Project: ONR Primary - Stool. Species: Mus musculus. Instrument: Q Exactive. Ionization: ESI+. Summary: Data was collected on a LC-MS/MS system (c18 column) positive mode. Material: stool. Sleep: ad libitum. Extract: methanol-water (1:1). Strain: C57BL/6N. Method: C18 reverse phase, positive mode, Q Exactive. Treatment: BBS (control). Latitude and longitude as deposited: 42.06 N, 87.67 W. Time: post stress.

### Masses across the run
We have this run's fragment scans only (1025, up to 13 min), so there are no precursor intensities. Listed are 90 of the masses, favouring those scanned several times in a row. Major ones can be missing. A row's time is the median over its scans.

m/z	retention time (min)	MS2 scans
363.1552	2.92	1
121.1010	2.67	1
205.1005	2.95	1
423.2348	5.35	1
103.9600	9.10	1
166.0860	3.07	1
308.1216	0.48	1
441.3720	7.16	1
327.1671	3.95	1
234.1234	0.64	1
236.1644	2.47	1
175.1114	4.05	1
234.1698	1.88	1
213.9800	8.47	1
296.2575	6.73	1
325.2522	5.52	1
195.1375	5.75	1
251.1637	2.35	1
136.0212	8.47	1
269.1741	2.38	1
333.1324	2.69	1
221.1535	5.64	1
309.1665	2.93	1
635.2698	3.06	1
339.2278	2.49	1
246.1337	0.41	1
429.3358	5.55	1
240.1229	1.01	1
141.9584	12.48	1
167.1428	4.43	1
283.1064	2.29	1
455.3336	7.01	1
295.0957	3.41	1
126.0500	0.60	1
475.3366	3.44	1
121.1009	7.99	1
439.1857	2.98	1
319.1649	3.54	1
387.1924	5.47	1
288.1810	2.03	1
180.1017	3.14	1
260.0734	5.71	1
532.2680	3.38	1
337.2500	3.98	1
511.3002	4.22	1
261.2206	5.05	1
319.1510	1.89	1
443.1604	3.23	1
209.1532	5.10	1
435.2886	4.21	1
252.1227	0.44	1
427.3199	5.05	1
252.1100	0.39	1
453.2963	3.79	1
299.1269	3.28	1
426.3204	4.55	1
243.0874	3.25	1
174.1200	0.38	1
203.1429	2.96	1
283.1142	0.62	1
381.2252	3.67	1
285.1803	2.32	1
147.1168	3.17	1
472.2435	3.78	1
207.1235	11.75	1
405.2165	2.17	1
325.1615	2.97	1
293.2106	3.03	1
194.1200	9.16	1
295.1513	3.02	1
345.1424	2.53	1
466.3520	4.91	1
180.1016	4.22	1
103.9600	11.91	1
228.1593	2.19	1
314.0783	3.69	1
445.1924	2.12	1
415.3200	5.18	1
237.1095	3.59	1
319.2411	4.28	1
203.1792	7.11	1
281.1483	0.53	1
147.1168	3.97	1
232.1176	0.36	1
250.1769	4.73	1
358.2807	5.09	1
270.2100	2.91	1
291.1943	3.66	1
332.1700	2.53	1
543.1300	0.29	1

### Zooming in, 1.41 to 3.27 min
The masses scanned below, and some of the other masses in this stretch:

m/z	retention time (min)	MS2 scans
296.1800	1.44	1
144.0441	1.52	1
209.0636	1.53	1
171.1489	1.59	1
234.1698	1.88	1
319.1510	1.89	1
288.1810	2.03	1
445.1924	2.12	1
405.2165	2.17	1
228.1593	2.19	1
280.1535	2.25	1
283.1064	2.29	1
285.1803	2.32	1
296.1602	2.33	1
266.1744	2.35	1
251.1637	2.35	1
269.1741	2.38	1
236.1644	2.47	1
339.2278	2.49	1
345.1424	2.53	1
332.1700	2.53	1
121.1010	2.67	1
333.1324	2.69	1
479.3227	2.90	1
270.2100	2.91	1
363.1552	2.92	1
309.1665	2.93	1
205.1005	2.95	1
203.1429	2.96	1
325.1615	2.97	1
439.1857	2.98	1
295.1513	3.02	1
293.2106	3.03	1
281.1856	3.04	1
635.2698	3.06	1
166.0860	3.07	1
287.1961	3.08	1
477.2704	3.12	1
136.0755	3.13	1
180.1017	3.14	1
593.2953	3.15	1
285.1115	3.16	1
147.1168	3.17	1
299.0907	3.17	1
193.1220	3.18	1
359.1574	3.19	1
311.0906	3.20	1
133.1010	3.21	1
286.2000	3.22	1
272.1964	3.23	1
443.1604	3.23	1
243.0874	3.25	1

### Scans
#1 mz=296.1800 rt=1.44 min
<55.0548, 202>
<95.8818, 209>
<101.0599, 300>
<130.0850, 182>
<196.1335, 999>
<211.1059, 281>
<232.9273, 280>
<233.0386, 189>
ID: Fragments with one fitting formula: 101.0599 C5H9O2+, 55.0548 C4H7+.

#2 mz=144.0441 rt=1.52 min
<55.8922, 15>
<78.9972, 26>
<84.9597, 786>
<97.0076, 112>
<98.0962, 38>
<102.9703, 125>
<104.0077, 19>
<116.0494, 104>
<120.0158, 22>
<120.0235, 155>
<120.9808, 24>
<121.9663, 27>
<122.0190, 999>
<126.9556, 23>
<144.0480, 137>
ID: Best ion formula, uncertain: C9H6NO+. This scan alone may not settle the call. Much of the strong signal is not assigned to this ion.

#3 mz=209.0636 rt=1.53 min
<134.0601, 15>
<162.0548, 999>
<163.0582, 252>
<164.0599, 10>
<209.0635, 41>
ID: Ion C10H10NO4+, likely [M+H]+ of C10H9NO4; structure open. The selected precursor is its M+1 isotope peak.

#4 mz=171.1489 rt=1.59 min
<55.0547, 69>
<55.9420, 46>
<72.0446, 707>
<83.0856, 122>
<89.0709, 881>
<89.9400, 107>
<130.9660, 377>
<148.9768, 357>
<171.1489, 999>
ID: Tentatively 3-Cyclohexyl-1,1-dimethylurea, CN(C)C(=O)NC1CCCCC1 (C9H18N2O, [M+H]+).
Peak formulas, by exact mass:
55.0547 C4H7+
72.0446 C3H6NO+ (loss of C6H13N)
83.0856 C6H11+ (loss of C3H8N2O)
89.0709 C3H9N2O+ (loss of C6H10)
171.1489 C9H19N2O+ precursor
Chance of each structure for C9H18N2O [M+H]+:
3-Cyclohexyl-1,1-dimethylurea, CN(C)C(=O)NC1CCCCC1, p=58%
not listed, p=42%

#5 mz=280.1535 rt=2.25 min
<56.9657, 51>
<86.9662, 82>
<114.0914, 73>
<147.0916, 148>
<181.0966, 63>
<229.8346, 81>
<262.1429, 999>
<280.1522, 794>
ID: Tentative formulas, best first: C15H22NO4+ 0.95. Top candidate: [M+H]+ of C15H21NO4. Assuming C15H22NO4+: assigned product ions: 262.1429 C15H20NO3+, 114.0914 C6H12NO+. Mass differences fit H2O to 262.1429.

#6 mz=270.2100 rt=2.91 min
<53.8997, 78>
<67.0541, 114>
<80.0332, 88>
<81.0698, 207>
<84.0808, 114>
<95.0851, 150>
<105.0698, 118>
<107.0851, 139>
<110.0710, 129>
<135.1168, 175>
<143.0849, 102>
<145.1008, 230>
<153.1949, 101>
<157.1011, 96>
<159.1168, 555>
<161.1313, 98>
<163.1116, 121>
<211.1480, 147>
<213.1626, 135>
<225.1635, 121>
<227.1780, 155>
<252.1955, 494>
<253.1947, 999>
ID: Fragments with one fitting formula: 67.0541 C5H7+.

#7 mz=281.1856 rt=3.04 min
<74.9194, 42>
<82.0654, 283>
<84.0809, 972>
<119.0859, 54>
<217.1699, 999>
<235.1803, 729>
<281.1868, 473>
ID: Best ion formula, uncertain: C15H25N2O3+.
Peak formulas, by exact mass:
82.0654 C5H8N+
84.0809 C5H10N+
119.0859 C9H11+
217.1699 C14H21N2+ (loss of CH2O2 + H2O)
235.1803 C14H23N2O+ (loss of CH2O2)
281.1868 C15H25N2O3+ precursor

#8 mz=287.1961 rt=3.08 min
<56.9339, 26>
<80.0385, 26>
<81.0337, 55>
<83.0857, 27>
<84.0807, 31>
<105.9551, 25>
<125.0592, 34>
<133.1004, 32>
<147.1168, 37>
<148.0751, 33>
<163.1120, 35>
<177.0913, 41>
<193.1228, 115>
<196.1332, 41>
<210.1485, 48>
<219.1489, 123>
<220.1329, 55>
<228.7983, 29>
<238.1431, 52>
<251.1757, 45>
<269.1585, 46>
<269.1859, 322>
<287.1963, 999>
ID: Best ion formula, uncertain: C14H27N2O4+.
Peak formulas, by exact mass:
81.0337 C5H5O+
83.0857 C6H11+
84.0807 C5H10N+
125.0592 C7H9O2+
133.1004 C10H13+
147.1168 C11H15+
148.0751 C9H10NO+
163.1120 C11H15O+
177.0913 C11H13O2+
193.1228 C12H17O2+
196.1332 C11H18NO2+ (loss of C3H9NO2)
210.1485 C12H20NO2+ (loss of C2H7NO2)
219.1489 C13H19N2O+
220.1329 C13H18NO2+
238.1431 C13H20NO3+
251.1757 C14H23N2O2+ (loss of 2 H2O)
269.1859 C14H25N2O3+ (loss of H2O)
287.1963 C14H27N2O4+ precursor
Chance of each structure for C14H26N2O4 [M+H]+:
CC(=O)NCCCCC1CC(O)C2C(O)C(O)CN2C1, p=19%
CC(C)NC(=O)CC1CC2OC(CN(C)C)C(O)C2O1, p=9%
not listed, p=72%

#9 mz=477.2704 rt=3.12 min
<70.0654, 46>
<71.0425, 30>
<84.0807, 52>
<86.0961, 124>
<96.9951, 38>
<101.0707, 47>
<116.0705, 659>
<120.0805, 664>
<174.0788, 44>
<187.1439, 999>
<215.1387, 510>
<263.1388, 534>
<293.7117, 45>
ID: Ion C24H37N4O6+, likely [M+H]+ of C24H36N4O6; structure open. Class: Polypeptides.
Peak formulas, by exact mass:
70.0654 C4H8N+
84.0807 C5H10N+
86.0961 C5H12N+
101.0707 C4H9N2O+
116.0705 C5H10NO2+
120.0805 C8H10N+
187.1439 C9H19N2O2+
215.1387 C10H19N2O3+
263.1388 C14H19N2O3+
Chance of each structure for C24H36N4O6 [M+H]+:
CCC(C)C(NC(=O)C(N)C(C)O)C(=O)NC(Cc1ccccc1)C(=O)N1CCCC1C(=O)O (in silico), p=19%
CC(C)CC(NC(=O)C(N)C(C)O)C(=O)NC(Cc1ccccc1)C(=O)N1CCCC1C(=O)O (in silico), p=3%
not listed, p=78%

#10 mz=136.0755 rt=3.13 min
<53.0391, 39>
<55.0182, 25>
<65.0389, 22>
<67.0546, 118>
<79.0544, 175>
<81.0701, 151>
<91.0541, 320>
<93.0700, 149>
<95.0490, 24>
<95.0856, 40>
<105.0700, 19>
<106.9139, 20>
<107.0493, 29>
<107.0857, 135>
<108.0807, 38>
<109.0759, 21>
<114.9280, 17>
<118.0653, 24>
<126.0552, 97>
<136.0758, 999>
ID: Composition C8H10NO+; not identified further.
Peak formulas, by exact mass:
53.0391 C4H5+ (loss of C4H5NO)
55.0182 C3H3O+ (loss of C5H7N)
65.0389 C5H5+ (loss of C3H5NO)
67.0546 C5H7+ (loss of C3H3NO)
79.0544 C6H7+ (loss of C2H3NO)
81.0701 C6H9+ (loss of C2HNO)
91.0541 C7H7+ (loss of CH3NO)
93.0700 C7H9+ (loss of HNCO)
95.0490 C6H7O+ (loss of C2H3N)
107.0493 C7H7O+ (loss of CH3N)
108.0807 C7H10N+ (loss of CO)
118.0653 C8H8N+ (loss of H2O)
136.0758 C8H10NO+ precursor

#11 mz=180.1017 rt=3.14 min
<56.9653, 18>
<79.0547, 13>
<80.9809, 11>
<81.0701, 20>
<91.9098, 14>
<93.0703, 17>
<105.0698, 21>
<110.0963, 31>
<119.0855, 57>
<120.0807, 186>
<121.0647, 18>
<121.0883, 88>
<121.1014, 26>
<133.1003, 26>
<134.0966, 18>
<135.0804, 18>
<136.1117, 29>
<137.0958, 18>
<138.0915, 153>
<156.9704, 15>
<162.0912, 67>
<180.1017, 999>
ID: Composition C10H14NO2+; not identified further.
Peak formulas, by exact mass:
79.0547 C6H7+
81.0701 C6H9+ (loss of C4H5NO2)
93.0703 C7H9+ (loss of C3H5NO2)
105.0698 C8H9+ (loss of C2H5NO2)
110.0963 C7H12N+ (loss of C3H2O2)
119.0855 C9H11+ (loss of CH3NO2)
120.0807 C8H10N+ (loss of C2H4O2)
121.0647 C8H9O+ (loss of C2H5NO)
121.0883 C8H11N+•
121.1014 C9H13+ (loss of CHNO2)
134.0966 C9H12N+ (loss of CH2O2)
135.0804 C9H11O+ (loss of CH3NO)
136.1117 C9H14N+ (loss of CO2)
137.0958 C9H13O+ (loss of HNCO)
138.0915 C8H12NO+ (loss of C2H2O)
162.0912 C10H12NO+ (loss of H2O)
180.1017 C10H14NO2+ precursor

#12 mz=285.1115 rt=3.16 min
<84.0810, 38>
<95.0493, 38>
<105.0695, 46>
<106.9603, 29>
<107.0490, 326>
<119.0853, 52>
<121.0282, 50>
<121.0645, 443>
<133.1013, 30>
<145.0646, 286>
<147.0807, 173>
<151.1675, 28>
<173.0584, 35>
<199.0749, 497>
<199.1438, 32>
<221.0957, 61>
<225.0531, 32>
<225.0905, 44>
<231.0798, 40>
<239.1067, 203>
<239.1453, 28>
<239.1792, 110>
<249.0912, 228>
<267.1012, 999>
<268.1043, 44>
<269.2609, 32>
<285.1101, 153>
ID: Ion C17H17O4+, likely [M+H]+ of C17H16O4; structure open.
Peak formulas, by exact mass:
105.0695 C8H9+
107.0490 C7H7O+
119.0853 C9H11+
121.0282 C7H5O2+
121.0645 C8H9O+
145.0646 C10H9O+
147.0807 C10H11O+
199.0749 C13H11O2+ (loss of C4H6O2)
221.0957 C16H13O+ (loss of CH2O2 + H2O)
225.0905 C15H13O2+ (loss of C2H4O2)
239.1067 C16H15O2+ (loss of CH2O2)
249.0912 C17H13O2+ (loss of 2 H2O)
267.1012 C17H15O3+ (loss of H2O)
285.1101 C17H17O4+ precursor

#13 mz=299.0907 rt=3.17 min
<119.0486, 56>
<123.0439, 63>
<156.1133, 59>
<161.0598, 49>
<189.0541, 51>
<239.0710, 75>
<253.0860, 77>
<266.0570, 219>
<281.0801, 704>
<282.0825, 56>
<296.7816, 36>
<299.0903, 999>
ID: Ion C17H15O5+, likely [M+H]+ of C17H14O5; structure open.
Peak formulas, by exact mass:
119.0486 C8H7O+
123.0439 C7H7O2+
161.0598 C10H9O2+
189.0541 C11H9O3+
253.0860 C16H13O3+ (loss of CH2O2)
266.0570 C16H10O4+•
281.0801 C17H13O4+ (loss of H2O)
299.0903 C17H15O5+ precursor

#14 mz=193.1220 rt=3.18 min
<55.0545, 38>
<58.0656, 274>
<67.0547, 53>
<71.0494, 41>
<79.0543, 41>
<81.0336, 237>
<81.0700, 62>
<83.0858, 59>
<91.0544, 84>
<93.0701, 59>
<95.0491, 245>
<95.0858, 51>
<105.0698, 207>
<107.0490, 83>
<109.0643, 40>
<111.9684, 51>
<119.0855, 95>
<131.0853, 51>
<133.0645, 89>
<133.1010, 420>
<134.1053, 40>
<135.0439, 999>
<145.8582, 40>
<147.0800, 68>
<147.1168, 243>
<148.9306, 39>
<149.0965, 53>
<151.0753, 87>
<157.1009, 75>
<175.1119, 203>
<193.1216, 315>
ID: Composition C12H17O2+; not identified further.
Peak formulas, by exact mass:
67.0547 C5H7+
71.0494 C4H7O+
79.0543 C6H7+
81.0336 C5H5O+
81.0700 C6H9+
83.0858 C6H11+
91.0544 C7H7+
93.0701 C7H9+
95.0491 C6H7O+ (loss of C6H10O)
95.0858 C7H11+ (loss of C5H6O2)
105.0698 C8H9+ (loss of C4H8O2)
107.0490 C7H7O+ (loss of C5H10O)
119.0855 C9H11+ (loss of C3H6O2)
131.0853 C10H11+ (loss of C2H6O2)
133.0645 C9H9O+ (loss of C3H8O)
133.1010 C10H13+ (loss of C2H4O2)
135.0439 C8H7O2+ (loss of C4H10)
147.0800 C10H11O+ (loss of C2H6O)
147.1168 C11H15+ (loss of CH2O2)
149.0965 C10H13O+ (loss of C2H4O)
151.0753 C9H11O2+ (loss of C3H6)
157.1009 C12H13+ (loss of 2 H2O)
175.1119 C12H15O+ (loss of H2O)
193.1216 C12H17O2+ precursor

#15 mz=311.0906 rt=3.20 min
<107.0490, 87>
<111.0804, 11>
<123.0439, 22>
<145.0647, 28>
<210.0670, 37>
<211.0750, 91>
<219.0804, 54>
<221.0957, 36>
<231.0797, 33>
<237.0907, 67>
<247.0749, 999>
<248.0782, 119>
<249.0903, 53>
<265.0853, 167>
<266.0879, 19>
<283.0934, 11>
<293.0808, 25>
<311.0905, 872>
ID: Ion C18H15O5+, likely [M+H]+ of C18H14O5; structure open.
Peak formulas, by exact mass:
107.0490 C7H7O+
211.0750 C14H11O2+
219.0804 C16H11O+ (loss of C2H4O4)
237.0907 C16H13O2+ (loss of C2H2O3)
247.0749 C17H11O2+ (loss of CH2O2 + H2O)
249.0903 C17H13O2+ (loss of CH2O3)
265.0853 C17H13O3+ (loss of CH2O2)
311.0905 C18H15O5+ precursor

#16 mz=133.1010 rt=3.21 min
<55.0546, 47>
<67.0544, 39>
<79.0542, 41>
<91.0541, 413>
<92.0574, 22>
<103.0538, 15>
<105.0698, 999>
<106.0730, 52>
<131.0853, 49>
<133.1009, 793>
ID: Composition C10H13+; not identified further. Possibly formed in the source.
Peak formulas, by exact mass:
55.0546 C4H7+ (loss of C6H6)
79.0542 C6H7+ (loss of C4H6)
91.0541 C7H7+ (loss of C3H6)
105.0698 C8H9+ (loss of C2H4)
133.1009 C10H13+ precursor

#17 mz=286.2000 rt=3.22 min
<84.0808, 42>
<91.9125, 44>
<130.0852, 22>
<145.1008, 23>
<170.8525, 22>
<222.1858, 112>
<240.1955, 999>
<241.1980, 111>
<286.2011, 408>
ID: Composition C15H28NO4+; not identified further. Class: Carboxylic acids and derivatives.
Peak formulas, by exact mass:
84.0808 C5H10N+
222.1858 C14H24NO+ (loss of CH2O2 + H2O)
240.1955 C14H26NO2+ (loss of CH2O2)
286.2011 C15H28NO4+ precursor

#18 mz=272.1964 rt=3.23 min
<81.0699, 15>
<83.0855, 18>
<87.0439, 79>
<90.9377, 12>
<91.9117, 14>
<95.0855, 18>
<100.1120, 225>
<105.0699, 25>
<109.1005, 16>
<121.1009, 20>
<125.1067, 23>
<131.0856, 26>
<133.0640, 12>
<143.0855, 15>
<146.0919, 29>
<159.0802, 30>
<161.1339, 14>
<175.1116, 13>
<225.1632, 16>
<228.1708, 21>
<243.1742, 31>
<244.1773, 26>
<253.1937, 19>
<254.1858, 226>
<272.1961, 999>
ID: Best ion formula, uncertain: C13H26N3O3+.
Peak formulas, by exact mass:
81.0699 C6H9+
83.0855 C6H11+
87.0439 C4H7O2+
95.0855 C7H11+
100.1120 C6H14N+
105.0699 C8H9+
109.1005 C8H13+
121.1009 C9H13+
125.1067 C7H13N2+
131.0856 C10H11+
133.0640 C9H9O+
143.0855 C11H11+
146.0919 C5H12N3O2+
175.1116 C12H15O+
228.1708 C11H22N3O2+ (loss of C2H4O)
254.1858 C13H24N3O2+ (loss of H2O)
272.1961 C13H26N3O3+ precursor

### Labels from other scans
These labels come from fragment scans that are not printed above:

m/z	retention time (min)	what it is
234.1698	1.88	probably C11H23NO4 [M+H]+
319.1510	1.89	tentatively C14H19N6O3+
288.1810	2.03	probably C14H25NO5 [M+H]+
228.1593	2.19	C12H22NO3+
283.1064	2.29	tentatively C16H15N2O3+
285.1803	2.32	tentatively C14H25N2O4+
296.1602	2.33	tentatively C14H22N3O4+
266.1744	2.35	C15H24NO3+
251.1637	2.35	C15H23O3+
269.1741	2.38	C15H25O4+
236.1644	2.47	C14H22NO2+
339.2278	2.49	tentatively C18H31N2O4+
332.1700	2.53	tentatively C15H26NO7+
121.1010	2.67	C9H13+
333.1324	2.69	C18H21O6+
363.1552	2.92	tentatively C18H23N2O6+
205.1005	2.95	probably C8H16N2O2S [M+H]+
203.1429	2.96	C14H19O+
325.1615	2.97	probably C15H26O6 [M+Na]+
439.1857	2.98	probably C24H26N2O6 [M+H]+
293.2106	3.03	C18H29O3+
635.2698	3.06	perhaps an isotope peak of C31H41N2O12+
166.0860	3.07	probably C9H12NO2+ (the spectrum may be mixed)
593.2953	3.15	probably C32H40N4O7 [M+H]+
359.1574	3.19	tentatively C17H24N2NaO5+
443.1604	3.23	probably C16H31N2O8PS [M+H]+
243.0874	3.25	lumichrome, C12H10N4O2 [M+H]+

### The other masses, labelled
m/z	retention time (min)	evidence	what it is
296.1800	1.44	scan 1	unassigned
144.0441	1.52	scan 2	tentatively C9H6NO+ (the spectrum may be mixed)
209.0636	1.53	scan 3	perhaps an isotope peak of C10H10NO4+
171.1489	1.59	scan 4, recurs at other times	tentatively 3-Cyclohexyl-1,1-dimethylurea, C9H18N2O [M+H]+ (perhaps background, or a peak's tail)
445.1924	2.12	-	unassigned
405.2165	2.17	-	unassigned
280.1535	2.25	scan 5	unassigned
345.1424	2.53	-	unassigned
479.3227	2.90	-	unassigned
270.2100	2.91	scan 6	unassigned
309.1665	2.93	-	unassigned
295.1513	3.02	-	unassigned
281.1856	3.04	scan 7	tentatively C15H25N2O3+
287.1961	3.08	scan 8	tentatively C14H27N2O4+
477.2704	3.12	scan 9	probably C24H36N4O6 [M+H]+
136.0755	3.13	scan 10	C8H10NO+
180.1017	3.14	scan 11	C10H14NO2+
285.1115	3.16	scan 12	probably C17H16O4 [M+H]+
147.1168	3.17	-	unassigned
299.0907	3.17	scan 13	probably C17H14O5 [M+H]+
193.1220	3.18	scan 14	C12H17O2+
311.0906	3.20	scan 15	probably C18H14O5 [M+H]+
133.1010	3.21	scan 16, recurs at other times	C10H13+ (perhaps background, or a peak's tail)
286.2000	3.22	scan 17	C15H28NO4+
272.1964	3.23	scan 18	tentatively C13H26N3O3+